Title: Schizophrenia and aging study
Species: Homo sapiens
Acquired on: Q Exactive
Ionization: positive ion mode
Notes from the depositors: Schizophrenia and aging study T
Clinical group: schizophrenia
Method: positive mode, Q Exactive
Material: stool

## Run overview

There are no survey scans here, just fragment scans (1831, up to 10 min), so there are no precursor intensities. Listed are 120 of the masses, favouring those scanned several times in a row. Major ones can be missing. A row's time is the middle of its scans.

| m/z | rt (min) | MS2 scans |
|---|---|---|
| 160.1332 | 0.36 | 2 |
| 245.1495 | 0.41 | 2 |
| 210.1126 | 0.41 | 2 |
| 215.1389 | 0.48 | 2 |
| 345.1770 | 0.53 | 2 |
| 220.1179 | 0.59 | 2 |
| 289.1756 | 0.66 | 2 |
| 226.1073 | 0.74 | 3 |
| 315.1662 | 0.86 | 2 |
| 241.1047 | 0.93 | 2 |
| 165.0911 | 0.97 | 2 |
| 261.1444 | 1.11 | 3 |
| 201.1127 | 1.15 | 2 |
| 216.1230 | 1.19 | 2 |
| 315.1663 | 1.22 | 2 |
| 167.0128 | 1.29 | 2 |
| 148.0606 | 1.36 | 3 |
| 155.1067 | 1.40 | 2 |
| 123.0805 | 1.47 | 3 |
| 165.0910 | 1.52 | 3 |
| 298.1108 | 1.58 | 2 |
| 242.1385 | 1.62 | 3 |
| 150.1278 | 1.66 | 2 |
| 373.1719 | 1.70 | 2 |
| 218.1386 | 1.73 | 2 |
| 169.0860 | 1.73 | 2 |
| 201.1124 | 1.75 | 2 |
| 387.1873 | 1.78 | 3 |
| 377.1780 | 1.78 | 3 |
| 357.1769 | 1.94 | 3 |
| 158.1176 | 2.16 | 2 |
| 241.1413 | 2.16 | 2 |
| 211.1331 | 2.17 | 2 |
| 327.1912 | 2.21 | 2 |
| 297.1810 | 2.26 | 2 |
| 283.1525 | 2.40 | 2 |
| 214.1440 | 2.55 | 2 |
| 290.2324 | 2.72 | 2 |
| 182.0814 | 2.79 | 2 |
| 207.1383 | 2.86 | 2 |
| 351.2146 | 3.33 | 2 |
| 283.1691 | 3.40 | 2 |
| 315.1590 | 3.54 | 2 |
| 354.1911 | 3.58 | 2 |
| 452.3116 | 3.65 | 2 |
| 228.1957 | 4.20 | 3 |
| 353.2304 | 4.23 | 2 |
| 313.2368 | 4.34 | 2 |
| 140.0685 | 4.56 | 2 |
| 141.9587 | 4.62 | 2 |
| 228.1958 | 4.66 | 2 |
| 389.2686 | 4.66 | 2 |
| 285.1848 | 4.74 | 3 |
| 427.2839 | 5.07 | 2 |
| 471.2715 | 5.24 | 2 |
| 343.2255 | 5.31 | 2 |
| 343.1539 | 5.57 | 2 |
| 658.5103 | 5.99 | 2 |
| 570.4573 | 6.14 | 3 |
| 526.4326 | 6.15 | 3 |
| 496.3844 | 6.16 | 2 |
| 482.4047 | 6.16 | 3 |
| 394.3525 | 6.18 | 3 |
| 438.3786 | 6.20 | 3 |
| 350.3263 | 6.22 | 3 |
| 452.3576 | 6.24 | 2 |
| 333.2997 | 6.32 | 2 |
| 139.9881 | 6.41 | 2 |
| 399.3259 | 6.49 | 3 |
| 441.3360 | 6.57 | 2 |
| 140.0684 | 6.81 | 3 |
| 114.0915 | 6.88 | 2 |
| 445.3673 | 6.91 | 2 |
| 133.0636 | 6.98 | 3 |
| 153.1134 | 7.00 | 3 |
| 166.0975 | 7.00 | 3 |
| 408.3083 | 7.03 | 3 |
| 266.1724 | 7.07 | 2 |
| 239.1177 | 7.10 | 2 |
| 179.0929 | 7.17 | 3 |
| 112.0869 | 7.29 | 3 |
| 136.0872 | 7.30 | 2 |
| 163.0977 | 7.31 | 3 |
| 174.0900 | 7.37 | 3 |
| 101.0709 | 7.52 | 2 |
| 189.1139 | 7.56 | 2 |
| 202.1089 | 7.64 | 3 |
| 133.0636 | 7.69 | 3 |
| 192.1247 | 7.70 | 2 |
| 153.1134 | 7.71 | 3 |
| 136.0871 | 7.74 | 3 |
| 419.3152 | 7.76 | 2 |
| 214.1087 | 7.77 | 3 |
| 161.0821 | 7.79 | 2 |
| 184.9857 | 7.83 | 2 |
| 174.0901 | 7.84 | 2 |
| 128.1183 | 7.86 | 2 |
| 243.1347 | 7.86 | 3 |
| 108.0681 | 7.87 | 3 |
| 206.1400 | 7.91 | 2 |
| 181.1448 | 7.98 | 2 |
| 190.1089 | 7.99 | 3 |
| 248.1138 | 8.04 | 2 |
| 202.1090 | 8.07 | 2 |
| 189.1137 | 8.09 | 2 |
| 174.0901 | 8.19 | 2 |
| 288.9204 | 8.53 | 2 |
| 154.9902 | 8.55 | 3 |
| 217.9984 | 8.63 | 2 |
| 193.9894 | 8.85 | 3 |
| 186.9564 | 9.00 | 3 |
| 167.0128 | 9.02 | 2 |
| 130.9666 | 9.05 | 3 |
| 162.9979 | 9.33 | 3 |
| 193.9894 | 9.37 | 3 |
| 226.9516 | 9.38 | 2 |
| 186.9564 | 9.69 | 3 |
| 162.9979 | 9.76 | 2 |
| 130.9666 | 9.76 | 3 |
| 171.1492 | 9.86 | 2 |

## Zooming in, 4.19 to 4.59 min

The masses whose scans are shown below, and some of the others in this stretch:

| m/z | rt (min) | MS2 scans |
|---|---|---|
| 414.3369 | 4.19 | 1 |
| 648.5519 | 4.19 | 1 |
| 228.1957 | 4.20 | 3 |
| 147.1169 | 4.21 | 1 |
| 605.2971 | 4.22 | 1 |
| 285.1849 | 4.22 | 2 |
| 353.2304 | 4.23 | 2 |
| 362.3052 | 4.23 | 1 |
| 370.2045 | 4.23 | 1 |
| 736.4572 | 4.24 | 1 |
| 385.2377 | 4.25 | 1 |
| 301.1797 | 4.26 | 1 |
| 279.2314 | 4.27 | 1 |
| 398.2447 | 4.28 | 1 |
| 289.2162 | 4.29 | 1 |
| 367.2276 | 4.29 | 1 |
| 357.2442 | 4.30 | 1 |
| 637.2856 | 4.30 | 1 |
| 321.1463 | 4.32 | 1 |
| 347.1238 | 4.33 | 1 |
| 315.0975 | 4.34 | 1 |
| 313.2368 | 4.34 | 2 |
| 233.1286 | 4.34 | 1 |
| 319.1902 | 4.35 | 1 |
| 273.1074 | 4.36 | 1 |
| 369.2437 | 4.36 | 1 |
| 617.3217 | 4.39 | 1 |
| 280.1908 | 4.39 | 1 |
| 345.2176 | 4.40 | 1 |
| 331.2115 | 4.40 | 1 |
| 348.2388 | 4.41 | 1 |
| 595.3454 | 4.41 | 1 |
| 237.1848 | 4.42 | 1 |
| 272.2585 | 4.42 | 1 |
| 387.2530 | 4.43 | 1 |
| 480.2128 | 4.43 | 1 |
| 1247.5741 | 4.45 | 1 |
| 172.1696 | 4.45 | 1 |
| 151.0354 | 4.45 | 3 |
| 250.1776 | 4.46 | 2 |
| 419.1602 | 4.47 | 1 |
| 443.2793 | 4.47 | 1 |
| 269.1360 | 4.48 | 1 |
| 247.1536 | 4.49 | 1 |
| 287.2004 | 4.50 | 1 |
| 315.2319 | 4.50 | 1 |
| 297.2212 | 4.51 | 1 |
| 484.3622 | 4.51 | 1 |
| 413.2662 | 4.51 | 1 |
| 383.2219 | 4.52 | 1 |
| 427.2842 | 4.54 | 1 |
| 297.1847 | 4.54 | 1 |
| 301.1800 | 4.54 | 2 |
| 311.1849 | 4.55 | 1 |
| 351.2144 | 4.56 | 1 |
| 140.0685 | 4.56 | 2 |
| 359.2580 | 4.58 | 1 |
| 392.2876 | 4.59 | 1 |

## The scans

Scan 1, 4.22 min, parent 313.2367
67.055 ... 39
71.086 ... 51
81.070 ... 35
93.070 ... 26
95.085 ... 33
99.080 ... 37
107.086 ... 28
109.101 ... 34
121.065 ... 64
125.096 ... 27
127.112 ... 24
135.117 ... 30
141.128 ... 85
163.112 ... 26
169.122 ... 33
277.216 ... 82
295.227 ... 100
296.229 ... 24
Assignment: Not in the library, but it fragments like FA 18:2;O offset by +15.9949 = +O. (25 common, 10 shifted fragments) That gives C18H32O4 ([M+H]+). The formula is firmer than the structure.
Assigned peaks: 67.055 C5H7+; 71.086 C5H11+; 81.070 C6H9+; 93.070 C7H9+; 95.085 C7H11+; 99.080 C6H11O+; 107.086 C8H11+; 109.101 C8H13+; 121.065 C8H9O+; 125.096 C8H13O+; 127.112 C8H15O+; 135.117 C10H15+; 163.112 C11H15O+; 169.122 C10H17O2+; 277.216 C18H29O2+; 295.227 C18H31O3+

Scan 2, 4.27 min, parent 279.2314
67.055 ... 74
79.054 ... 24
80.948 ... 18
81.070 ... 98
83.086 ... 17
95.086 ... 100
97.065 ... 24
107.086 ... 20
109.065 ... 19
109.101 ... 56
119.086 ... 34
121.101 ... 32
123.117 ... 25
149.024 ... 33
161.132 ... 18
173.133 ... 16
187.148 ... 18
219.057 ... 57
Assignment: Ion formula C18H31O2+; adduct and structure open. Estimated probability 1.00.
Assigned peaks: 67.055 C5H7+; 79.054 C6H7+; 81.070 C6H9+; 83.086 C6H11+; 95.086 C7H11+; 97.065 C6H9O+; 107.086 C8H11+; 109.065 C7H9O+; 109.101 C8H13+; 119.086 C9H11+; 121.101 C9H13+; 123.117 C9H15+; 161.132 C12H17+

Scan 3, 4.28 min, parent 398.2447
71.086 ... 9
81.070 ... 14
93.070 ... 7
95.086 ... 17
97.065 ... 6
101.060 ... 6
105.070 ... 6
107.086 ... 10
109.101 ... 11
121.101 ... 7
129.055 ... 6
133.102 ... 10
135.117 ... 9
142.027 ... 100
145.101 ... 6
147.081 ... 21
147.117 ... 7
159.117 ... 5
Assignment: Candidate ion formulas, none certain: C21H37NO4P+, score 0.52. Under C21H37NO4P+: fragment formulas: 159.117 C12H15+, 147.117 C11H15+, 147.081 C10H11O+, 145.101 C11H13+, 142.027 C2H9NO4P+, 135.117 C10H15+, 133.102 C10H13+, 121.101 C9H13+, 109.101 C8H13+, 107.086 C8H11+, 105.070 C8H9+, 97.065 C6H9O+, 95.086 C7H11+, 93.070 C7H9+, 81.070 C6H9+, 71.086 C5H11+. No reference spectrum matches.

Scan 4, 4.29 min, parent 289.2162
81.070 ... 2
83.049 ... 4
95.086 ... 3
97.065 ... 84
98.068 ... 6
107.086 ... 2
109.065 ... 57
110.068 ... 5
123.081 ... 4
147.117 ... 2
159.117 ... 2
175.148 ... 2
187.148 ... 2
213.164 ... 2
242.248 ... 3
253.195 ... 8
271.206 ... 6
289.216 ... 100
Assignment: Putatively Testosterone (C19H28O2, [M+H]+): CC12CCC(=O)C=C1CCC1C2CCC2(C)C(O)CCC12. Compound class: Lipids and lipid-like molecules / Steroids and steroid derivatives.
Assigned peaks: 81.070 C6H9+; 83.049 C5H7O+; 95.086 C7H11+; 97.065 C6H9O+; 107.086 C8H11+; 109.065 C7H9O+; 123.081 C8H11O+; 147.117 C11H15+; 159.117 C12H15+; 175.148 C13H19+; 187.148 C14H19+; 213.164 C16H21+; 253.195 C19H25+; 271.206 C19H27O+; 289.216 C19H29O2+ precursor

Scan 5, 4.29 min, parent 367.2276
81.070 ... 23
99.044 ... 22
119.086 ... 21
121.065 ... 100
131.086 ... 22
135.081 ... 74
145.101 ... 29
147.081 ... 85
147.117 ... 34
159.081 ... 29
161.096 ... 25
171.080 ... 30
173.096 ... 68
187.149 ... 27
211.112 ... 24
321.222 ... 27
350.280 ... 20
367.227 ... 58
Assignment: Ion formula C24H31O3+; adduct and structure open. Estimated probability 1.00. Likely class: Steroids and steroid derivatives.
Assigned peaks: 81.070 C6H9+; 99.044 C5H7O2+; 119.086 C9H11+; 121.065 C8H9O+; 131.086 C10H11+; 135.081 C9H11O+; 145.101 C11H13+; 147.081 C10H11O+; 147.117 C11H15+; 159.081 C11H11O+; 161.096 C11H13O+; 171.080 C12H11O+; 173.096 C12H13O+; 187.149 C14H19+; 211.112 C15H15O+; 321.222 C23H29O+; 367.227 C24H31O3+ precursor

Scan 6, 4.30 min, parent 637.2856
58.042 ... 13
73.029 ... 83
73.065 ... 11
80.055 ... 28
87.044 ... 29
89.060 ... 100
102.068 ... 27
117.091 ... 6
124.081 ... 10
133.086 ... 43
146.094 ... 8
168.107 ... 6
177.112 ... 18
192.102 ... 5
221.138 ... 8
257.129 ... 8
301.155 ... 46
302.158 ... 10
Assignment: Tentative composition C32H45O13+. This spectrum alone may not be enough to confirm it. Estimated probability 0.69.
Assigned peaks: 73.029 C3H5O2+; 73.065 C4H9O+; 87.044 C4H7O2+; 89.060 C4H9O2+; 117.091 C6H13O2+; 133.086 C6H13O3+; 177.112 C8H17O4+; 221.138 C10H21O5+

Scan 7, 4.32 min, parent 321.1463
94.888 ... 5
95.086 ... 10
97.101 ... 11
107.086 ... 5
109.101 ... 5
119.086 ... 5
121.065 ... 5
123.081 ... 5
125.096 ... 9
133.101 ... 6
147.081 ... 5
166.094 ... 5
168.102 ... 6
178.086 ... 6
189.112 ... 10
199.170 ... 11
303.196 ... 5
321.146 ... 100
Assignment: Tentative composition C16H26KO4+. This ion alone may not settle the call. Estimated probability 0.50.
Assigned peaks: 95.086 C7H11+; 97.101 C7H13+; 107.086 C8H11+; 109.101 C8H13+; 119.086 C9H11+; 121.065 C8H9O+; 123.081 C8H11O+; 125.096 C8H13O+; 133.101 C10H13+; 147.081 C10H11O+; 189.112 C9H17O4+; 199.170 C12H23O2+; 321.146 C16H26KO4+ precursor

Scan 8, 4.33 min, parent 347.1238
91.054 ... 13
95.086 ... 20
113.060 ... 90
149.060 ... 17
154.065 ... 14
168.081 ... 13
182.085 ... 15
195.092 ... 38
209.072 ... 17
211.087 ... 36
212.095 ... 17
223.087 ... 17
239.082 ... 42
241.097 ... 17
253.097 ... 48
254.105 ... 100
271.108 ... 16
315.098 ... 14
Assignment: [M+H]+ of C17H18N2O6; a weak lead is COC(=O)C1=C(C)NC(c2ccccc2[N+](=O)[O-])C(C(=O)OC)=C1C or something close to it. Estimated probability 0.51.
Assigned peaks: 91.054 C7H7+; 95.086 C7H11+; 113.060 C6H9O2+; 149.060 C9H9O2+; 154.065 C11H8N+; 168.081 C12H10N+; 182.085 C12H10N2+•; 195.092 C13H11N2+; 209.072 C13H9N2O+; 211.087 C13H11N2O+; 212.095 C13H12N2O+•; 223.087 C14H11N2O+; 239.082 C14H11N2O2+; 241.097 C14H13N2O2+; 253.097 C15H13N2O2+; 254.105 C15H14N2O2+•; 271.108 C15H15N2O3+; 315.098 C16H15N2O5+

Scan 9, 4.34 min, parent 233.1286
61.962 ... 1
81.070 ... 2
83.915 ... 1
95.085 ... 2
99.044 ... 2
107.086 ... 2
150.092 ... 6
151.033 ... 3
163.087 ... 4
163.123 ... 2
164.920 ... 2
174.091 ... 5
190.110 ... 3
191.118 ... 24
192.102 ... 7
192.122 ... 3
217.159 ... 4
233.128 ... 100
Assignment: Ion formula C13H17N2O2+; adduct and structure open. Estimated probability 1.00.
Assigned peaks: 81.070 C6H9+; 95.085 C7H11+; 99.044 C5H7O2+; 107.086 C8H11+; 150.092 C9H12NO+; 163.087 C9H11N2O+; 163.123 C10H15N2+; 174.091 C11H12NO+; 190.110 C11H14N2O+•; 191.118 C11H15N2O+; 192.102 C11H14NO2+; 233.128 C13H17N2O2+ precursor

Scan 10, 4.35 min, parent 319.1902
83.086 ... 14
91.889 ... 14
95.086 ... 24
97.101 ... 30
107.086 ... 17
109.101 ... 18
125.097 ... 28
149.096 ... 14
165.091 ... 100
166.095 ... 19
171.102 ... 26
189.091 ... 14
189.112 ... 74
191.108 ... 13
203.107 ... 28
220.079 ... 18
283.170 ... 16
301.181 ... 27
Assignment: Ion formula C19H27O4+; adduct and structure open. Estimated probability 1.00.
Assigned peaks: 83.086 C6H11+; 95.086 C7H11+; 97.101 C7H13+; 107.086 C8H11+; 109.101 C8H13+; 125.097 C8H13O+; 149.096 C10H13O+; 165.091 C10H13O2+; 171.102 C9H15O3+; 189.091 C12H13O2+; 189.112 C9H17O4+; 191.108 C12H15O2+; 203.107 C13H15O2+; 283.170 C19H23O2+; 301.181 C19H25O3+

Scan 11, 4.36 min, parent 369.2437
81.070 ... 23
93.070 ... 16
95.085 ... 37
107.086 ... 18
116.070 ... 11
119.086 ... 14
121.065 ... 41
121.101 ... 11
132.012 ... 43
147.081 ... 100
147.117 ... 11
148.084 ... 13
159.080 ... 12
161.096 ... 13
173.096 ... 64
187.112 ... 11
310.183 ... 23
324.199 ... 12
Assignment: Ion formula C24H33O3+; adduct and structure open. Estimated probability 1.00. Likely class: Steroids and steroid derivatives.
Assigned peaks: 81.070 C6H9+; 93.070 C7H9+; 95.085 C7H11+; 107.086 C8H11+; 119.086 C9H11+; 121.065 C8H9O+; 121.101 C9H13+; 147.081 C10H11O+; 147.117 C11H15+; 159.080 C11H11O+; 161.096 C11H13O+; 173.096 C12H13O+; 187.112 C13H15O+
Ranked candidates: 3-Oxochola-1,4,6-trien-24-oic acid, CC(CCC(=O)O)C1CCC2C3C=CC4=CC(=O)C=CC4(C)C3CCC12C as [M+H]+: 17%; 7alpha-Hydroxy-3-oxochola-1,4-dien-24-oic Acid, CC(CCC(=O)O)C1CCC2C3C(O)CC4=CC(=O)C=CC4(C)C3CCC12C as [M+H-H2O]+: 12%; other: 71%

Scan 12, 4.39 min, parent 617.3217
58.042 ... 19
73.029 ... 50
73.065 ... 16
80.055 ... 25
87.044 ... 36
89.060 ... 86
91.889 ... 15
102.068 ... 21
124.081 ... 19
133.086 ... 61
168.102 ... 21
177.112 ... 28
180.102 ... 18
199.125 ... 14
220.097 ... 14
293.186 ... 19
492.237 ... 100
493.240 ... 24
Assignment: By mass alone: 168.102 C9H14NO2+, 133.086 C6H13O3+, 89.060 C4H9O2+, 87.044 C4H7O2+, 73.065 C4H9O+, 73.029 C3H5O2+. Often a marker: 133.086 (polyethylene glycol unit), 89.060 (polyethylene glycol unit); isomers are possible. Formula: undetermined. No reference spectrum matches.

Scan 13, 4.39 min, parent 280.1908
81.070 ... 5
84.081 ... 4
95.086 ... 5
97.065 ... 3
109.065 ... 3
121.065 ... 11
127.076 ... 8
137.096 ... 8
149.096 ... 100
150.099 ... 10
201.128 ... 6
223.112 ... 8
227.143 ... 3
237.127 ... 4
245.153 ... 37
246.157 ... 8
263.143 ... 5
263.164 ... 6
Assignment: Ion C16H26NO3+, likely [M+NH4]+ of C16H22O3; structure open. Estimated probability 0.97.
Assigned peaks: 81.070 C6H9+; 95.086 C7H11+; 121.065 C8H9O+; 127.076 C7H11O2+; 137.096 C9H13O+; 149.096 C10H13O+; 201.128 C14H17O+; 245.153 C16H21O2+; 263.164 C16H23O3+
Ranked candidates for C16H22O3 [M+NH4]+: CC(=CCc1c(O)cc(C)c(C)c1C)CCC(=O)O: 9%; Cc1cc(C)c2c(c1C)OC(C)(CCC(=O)O)CC2 (in silico): 7%; other: 84%

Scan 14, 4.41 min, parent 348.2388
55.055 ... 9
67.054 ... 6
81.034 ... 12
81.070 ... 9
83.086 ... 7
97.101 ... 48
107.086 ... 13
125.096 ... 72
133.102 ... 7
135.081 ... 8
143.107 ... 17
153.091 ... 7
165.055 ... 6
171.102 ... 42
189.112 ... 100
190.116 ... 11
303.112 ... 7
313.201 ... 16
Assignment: Ion C17H34NO6+, likely [M+NH4]+ of C17H30O6; structure open. Estimated probability 0.94. Likely class: Fatty Acyls.
Assigned peaks: 55.055 C4H7+; 67.054 C5H7+; 81.034 C5H5O+; 81.070 C6H9+; 83.086 C6H11+; 97.101 C7H13+; 107.086 C8H11+; 125.096 C8H13O+; 133.102 C10H13+; 135.081 C9H11O+; 143.107 C8H15O2+; 153.091 C9H13O2+; 165.055 C9H9O3+; 171.102 C9H15O3+; 189.112 C9H17O4+; 313.201 C17H29O5+

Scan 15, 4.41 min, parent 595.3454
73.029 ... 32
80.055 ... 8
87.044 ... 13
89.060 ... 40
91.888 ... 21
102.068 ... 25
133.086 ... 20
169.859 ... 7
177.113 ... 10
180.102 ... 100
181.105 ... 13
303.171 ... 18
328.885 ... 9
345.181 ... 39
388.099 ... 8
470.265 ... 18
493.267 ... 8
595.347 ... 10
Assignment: By mass alone: 133.086 C6H13O3+, 89.060 C4H9O2+, 87.044 C4H7O2+, 73.029 C3H5O2+. Often a marker: 133.086 (polyethylene glycol unit), 89.060 (polyethylene glycol unit); isomers are possible. Formula: undetermined. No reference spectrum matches.

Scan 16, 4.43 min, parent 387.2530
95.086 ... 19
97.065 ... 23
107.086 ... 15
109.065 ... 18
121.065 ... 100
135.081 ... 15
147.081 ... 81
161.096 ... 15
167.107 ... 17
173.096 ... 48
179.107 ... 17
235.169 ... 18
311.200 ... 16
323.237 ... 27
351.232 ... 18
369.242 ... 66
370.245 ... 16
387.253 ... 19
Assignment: Ion formula C24H35O4+; adduct and structure open. Estimated probability 1.00. Likely class: Steroids and steroid derivatives.
Assigned peaks: 95.086 C7H11+; 97.065 C6H9O+; 107.086 C8H11+; 109.065 C7H9O+; 121.065 C8H9O+; 135.081 C9H11O+; 147.081 C10H11O+; 161.096 C11H13O+; 167.107 C10H15O2+; 173.096 C12H13O+; 179.107 C11H15O2+; 235.169 C15H23O2+; 311.200 C21H27O2+; 323.237 C23H31O+; 351.232 C24H31O2+; 369.242 C24H33O3+; 387.253 C24H35O4+ precursor

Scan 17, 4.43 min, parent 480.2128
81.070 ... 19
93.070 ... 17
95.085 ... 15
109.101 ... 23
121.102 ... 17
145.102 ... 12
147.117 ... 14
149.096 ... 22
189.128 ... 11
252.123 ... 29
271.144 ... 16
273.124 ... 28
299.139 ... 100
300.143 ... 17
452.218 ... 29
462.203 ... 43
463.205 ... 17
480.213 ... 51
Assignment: Tentative composition C26H30N3O6+. Estimated probability 0.78.
Assigned peaks: 81.070 C6H9+; 93.070 C7H9+; 95.085 C7H11+; 109.101 C8H13+; 121.102 C9H13+; 145.102 C11H13+; 147.117 C11H15+; 149.096 C10H13O+; 189.128 C13H17O+; 252.123 C13H18NO4+; 271.144 C16H19N2O2+; 273.124 C15H17N2O3+; 299.139 C17H19N2O3+; 452.218 C25H30N3O5+; 462.203 C26H28N3O5+; 480.213 C26H30N3O6+ precursor
Ranked candidates for C26H29N3O6 [M+H]+: C=CC1=C(C)C(=Cc2[nH]c(Cc3[nH]c(C=O)c(C)c3CCC(=O)O)c(CCC(=O)O)c2C)NC1=O: 5%; C=CC1=C(C)C(=O)NC1=Cc1[nH]c(Cc2[nH]c(C=O)c(C)c2CCC(=O)O)c(CCC(=O)O)c1C: 5%; other: 90%

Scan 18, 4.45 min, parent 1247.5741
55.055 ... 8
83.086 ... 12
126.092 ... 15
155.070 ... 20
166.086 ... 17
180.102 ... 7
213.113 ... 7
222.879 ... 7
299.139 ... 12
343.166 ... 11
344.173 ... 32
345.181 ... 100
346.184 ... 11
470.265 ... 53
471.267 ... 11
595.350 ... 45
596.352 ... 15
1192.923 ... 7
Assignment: By mass alone: 166.086 C9H12NO2+, 155.070 C8H11O3+, 126.092 C7H12NO+, 83.086 C6H11+, 55.055 C4H7+. Formula: undetermined. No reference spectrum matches.

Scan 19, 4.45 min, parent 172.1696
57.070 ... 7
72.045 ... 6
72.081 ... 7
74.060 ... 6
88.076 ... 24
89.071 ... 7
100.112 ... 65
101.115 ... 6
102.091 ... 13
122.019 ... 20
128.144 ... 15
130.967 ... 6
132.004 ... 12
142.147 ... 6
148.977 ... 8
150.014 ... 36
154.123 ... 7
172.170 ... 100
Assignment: Ion C10H22NO+, likely [M+H]+ of C10H21NO; structure open. Estimated probability 0.95.
Assigned peaks: 57.070 C4H9+; 72.045 C3H6NO+; 72.081 C4H10N+; 74.060 C3H8NO+; 88.076 C4H10NO+; 100.112 C6H14N+; 102.091 C5H12NO+; 128.144 C8H18N+; 172.170 C10H22NO+ precursor
Ranked candidates for C10H21NO [M+H]+: N,N-Dimethyloctanamide, CCCCCCCC(=O)N(C)C: 8%; N-pentylpentanamide, CCCCCNC(=O)CCCC: 5%; Decanamide, CCCCCCCCCC(N)=O: 5%; other: 82%

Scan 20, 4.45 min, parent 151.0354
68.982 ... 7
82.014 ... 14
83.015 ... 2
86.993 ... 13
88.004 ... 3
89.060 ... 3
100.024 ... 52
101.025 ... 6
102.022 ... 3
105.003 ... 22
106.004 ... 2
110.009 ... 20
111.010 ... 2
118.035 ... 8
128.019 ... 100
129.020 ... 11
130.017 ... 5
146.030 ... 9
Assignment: Likely magnesium adduct ion: MgC5H7N2O2+. Estimated probability 0.79.

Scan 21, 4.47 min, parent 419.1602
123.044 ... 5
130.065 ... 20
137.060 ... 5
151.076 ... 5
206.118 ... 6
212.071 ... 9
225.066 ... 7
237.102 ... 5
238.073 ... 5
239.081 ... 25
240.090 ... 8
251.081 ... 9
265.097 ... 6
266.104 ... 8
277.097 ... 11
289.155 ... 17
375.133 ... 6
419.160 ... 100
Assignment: Ion C24H23N2O5+, likely [M+H]+ of C24H22N2O5; structure open. A better scan would help confirm this. Estimated probability 0.76.
Assigned peaks: 123.044 C7H7O2+; 130.065 C9H8N+; 137.060 C8H9O2+; 151.076 C9H11O2+; 206.118 C12H16NO2+; 212.071 C13H10NO2+; 225.066 C13H9N2O2+; 237.102 C15H13N2O+; 238.073 C14H10N2O2+•; 239.081 C14H11N2O2+; 240.090 C14H12N2O2+•; 251.081 C15H11N2O2+; 265.097 C16H13N2O2+; 277.097 C17H13N2O2+; 375.133 C22H19N2O4+; 419.160 C24H23N2O5+ precursor

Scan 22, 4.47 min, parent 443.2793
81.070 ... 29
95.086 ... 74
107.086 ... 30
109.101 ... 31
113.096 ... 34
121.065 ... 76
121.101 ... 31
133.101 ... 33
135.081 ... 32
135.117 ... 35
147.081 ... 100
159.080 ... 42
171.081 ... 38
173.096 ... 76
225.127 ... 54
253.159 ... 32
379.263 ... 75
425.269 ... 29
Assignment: Ion formula C27H39O5+; adduct and structure open. Estimated probability 1.00. Likely class: Steroids and steroid derivatives.
Assigned peaks: 81.070 C6H9+; 95.086 C7H11+; 107.086 C8H11+; 109.101 C8H13+; 113.096 C7H13O+; 121.065 C8H9O+; 121.101 C9H13+; 133.101 C10H13+; 135.081 C9H11O+; 135.117 C10H15+; 147.081 C10H11O+; 159.080 C11H11O+; 171.081 C12H11O+; 173.096 C12H13O+; 225.127 C16H17O+; 253.159 C18H21O+; 379.263 C26H35O2+; 425.269 C27H37O4+

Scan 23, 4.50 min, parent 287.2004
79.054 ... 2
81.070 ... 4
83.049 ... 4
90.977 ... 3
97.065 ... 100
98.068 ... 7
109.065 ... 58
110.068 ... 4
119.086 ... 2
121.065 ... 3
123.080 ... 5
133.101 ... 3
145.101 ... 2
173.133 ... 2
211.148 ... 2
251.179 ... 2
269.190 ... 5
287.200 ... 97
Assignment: [M+H]+, C19H26O2, CC12CCC3C(CCC4=CC(=O)CCC43C)C1CCC2=O, 4-Androstene-3,17-dione [level 2] Could also be Androst-5-ene-3,17-dione (CC12CCC3C(CC=C4CC(=O)CCC43C)C1CCC2=O). Compound class: Lipids and lipid-like molecules / Steroids and steroid derivatives.
Assigned peaks: 79.054 C6H7+; 81.070 C6H9+; 83.049 C5H7O+; 97.065 C6H9O+; 109.065 C7H9O+; 119.086 C9H11+; 123.080 C8H11O+; 133.101 C10H13+; 145.101 C11H13+; 173.133 C13H17+; 211.148 C16H19+; 251.179 C19H23+; 269.190 C19H25O+; 287.200 C19H27O2+ precursor

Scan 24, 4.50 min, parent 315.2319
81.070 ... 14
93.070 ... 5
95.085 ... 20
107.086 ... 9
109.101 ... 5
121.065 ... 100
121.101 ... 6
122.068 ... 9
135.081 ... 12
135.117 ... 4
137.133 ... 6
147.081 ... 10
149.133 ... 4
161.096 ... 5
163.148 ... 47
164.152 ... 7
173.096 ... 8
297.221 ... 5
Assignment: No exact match. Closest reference: Methandrostenolone, CC12C=CC(=O)C=C1CCC1C2CCC2(C)C1CCC2(C)O ([M+H]+ 301.2162), shifted by +14.0157 (+CH2). (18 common, 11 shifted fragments) That gives C21H30O2 ([M+H]+). Suggests one more CH2 (methylated form or homolog).
Assigned peaks: 81.070 C6H9+; 93.070 C7H9+; 95.085 C7H11+; 107.086 C8H11+; 109.101 C8H13+; 121.065 C8H9O+; 121.101 C9H13+; 135.081 C9H11O+; 135.117 C10H15+; 137.133 C10H17+; 147.081 C10H11O+; 149.133 C11H17+; 161.096 C11H13O+; 163.148 C12H19+; 173.096 C12H13O+; 297.221 C21H29O+

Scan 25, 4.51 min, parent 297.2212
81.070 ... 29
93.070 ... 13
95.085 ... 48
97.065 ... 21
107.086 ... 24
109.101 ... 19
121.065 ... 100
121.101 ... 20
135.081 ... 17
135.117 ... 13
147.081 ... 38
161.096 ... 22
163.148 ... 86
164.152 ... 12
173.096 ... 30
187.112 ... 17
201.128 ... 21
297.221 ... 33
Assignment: Appears at about the same time as scan 24, and together they fit one molecule, C21H30O2, as [M+H]+ there and [M+H-H2O]+ here. The ion is then C21H29O+.
Assigned peaks: 81.070 C6H9+; 93.070 C7H9+; 95.085 C7H11+; 97.065 C6H9O+; 107.086 C8H11+; 109.101 C8H13+; 121.065 C8H9O+; 121.101 C9H13+; 135.081 C9H11O+; 135.117 C10H15+; 147.081 C10H11O+; 161.096 C11H13O+; 163.148 C12H19+; 173.096 C12H13O+; 187.112 C13H15O+; 201.128 C14H17O+; 297.221 C21H29O+ precursor
Ranked candidates: CCC1(O)CCC2C3CCC4=CC(=O)C=CC4(C)C3CCC21C as [M+H-H2O]+: 11%; CC=C1CCC2C3CCC4=CC(=O)C=CC4(C)C3CCC12C as [M+H]+: 7%; 17beta-Hydroxy-7alpha,17-dimethylandrosta-1,4-dien-3-one, CC1CC2=CC(=O)C=CC2(C)C2CCC3(C)C(CCC3(C)O)C12 as [M+H-H2O]+: 5%; other: 77%

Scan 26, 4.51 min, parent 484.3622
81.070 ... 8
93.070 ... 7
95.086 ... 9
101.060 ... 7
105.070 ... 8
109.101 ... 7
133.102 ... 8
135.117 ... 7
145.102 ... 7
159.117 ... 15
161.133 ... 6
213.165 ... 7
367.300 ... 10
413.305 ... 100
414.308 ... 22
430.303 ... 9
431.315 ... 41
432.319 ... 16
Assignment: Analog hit: trihydroxycholestanoic acid | CC(CCCC(C)C1CCC2C3C(O)CC4CC(O)CCC4(C)C3CC(O)C12C)C(=O)O | [M+NH4]+ | delta +15.9949 | +O. 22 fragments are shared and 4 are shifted. Ion C27H50NO6+, neutral C27H46O6. The scaffold is a hypothesis.
Assigned peaks: 81.070 C6H9+; 93.070 C7H9+; 95.086 C7H11+; 105.070 C8H9+; 109.101 C8H13+; 133.102 C10H13+; 135.117 C10H15+; 145.102 C11H13+; 159.117 C12H15+; 161.133 C12H17+; 213.165 C16H21+; 413.305 C27H41O3+; 431.315 C27H43O4+

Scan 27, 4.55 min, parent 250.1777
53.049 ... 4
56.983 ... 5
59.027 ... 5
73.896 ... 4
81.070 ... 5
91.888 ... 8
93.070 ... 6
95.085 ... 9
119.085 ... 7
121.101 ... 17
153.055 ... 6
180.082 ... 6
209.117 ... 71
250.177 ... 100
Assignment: Ion formula C13H25NNaO2+; adduct and structure open. This ion alone may not settle the call.

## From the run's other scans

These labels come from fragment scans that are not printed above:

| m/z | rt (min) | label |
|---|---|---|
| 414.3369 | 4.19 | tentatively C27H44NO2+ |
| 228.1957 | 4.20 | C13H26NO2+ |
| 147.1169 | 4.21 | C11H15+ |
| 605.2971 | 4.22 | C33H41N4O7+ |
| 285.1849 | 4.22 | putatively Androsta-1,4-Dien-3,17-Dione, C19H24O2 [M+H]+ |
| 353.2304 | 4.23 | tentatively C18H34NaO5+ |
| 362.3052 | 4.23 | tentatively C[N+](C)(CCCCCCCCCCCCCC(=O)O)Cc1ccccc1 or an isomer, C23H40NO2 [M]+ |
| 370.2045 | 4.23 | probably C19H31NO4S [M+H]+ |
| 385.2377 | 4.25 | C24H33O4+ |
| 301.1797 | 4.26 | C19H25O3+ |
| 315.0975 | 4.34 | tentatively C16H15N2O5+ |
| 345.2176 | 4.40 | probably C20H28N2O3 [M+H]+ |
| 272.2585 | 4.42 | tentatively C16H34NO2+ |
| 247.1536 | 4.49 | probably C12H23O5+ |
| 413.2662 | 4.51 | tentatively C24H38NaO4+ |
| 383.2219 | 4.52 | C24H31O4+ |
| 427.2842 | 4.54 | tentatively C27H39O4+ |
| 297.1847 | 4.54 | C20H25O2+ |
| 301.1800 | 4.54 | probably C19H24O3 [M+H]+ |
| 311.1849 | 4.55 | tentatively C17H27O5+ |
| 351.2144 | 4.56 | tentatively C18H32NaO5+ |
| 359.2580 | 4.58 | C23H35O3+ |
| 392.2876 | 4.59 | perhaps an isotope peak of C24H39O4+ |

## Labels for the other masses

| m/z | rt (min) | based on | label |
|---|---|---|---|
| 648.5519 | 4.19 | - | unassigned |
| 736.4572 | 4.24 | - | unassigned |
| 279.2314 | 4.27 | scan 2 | C18H31O2+ |
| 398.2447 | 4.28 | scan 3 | unassigned |
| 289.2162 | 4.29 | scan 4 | putatively Testosterone, C19H28O2 [M+H]+ |
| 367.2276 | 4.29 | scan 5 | C24H31O3+ |
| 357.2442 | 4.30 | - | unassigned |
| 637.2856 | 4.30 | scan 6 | tentatively C32H45O13+ |
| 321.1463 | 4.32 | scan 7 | tentatively C16H26KO4+ |
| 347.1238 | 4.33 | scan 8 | tentatively COC(=O)C1=C(C)NC(c2ccccc2[N+](=O)[O-])C(C(=O)OC)=C1C or an isomer, C17H18N2O6 [M+H]+ |
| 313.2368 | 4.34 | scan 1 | probably C18H32O4 [M+H]+ |
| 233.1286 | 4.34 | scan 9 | C13H17N2O2+ |
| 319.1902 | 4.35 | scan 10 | C19H27O4+ |
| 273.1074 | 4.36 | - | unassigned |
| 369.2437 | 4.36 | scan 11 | C24H33O3+ |
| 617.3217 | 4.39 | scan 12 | unassigned |
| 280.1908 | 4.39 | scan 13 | probably C16H22O3 [M+NH4]+ |
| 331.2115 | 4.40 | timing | probably [M+H]+ of the molecule that gives 348.2388 (C17H30O6) |
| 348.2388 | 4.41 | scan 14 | probably C17H30O6 [M+NH4]+ |
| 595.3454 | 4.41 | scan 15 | unassigned |
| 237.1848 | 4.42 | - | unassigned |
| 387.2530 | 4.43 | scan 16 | C24H35O4+ |
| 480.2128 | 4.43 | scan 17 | tentatively C26H30N3O6+ |
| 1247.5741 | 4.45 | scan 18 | unassigned |
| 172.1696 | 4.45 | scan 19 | probably C10H21NO [M+H]+ |
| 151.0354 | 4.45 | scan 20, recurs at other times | probably a magnesium adduct ion (perhaps background, or a peak's tail) |
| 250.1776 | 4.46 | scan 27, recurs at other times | probably C13H25NNaO2+ (perhaps background, or a peak's tail) |
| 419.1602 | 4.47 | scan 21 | probably C24H22N2O5 [M+H]+ |
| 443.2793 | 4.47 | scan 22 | C27H39O5+ |
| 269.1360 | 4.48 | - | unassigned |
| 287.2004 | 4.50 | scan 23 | putatively 4-Androstene-3,17-dione or an isomer, C19H26O2 [M+H]+ |
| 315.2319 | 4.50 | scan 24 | probably C21H30O2 [M+H]+ |
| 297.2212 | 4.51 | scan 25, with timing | probably [M+H-H2O]+ of the molecule that gives 315.2319 (C21H30O2) |
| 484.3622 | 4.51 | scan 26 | probably C27H46O6 [M+NH4]+ |
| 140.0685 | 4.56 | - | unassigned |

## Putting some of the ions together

- At 4.41 min, 2 masses probably come from one molecule, C17H30O6: 348.2388 [M+NH4]+ and 331.2115 [M+H]+.
- At 4.50 min, 2 masses probably come from one molecule, C21H30O2: 315.2319 [M+H]+ and 297.2212 [M+H-H2O]+.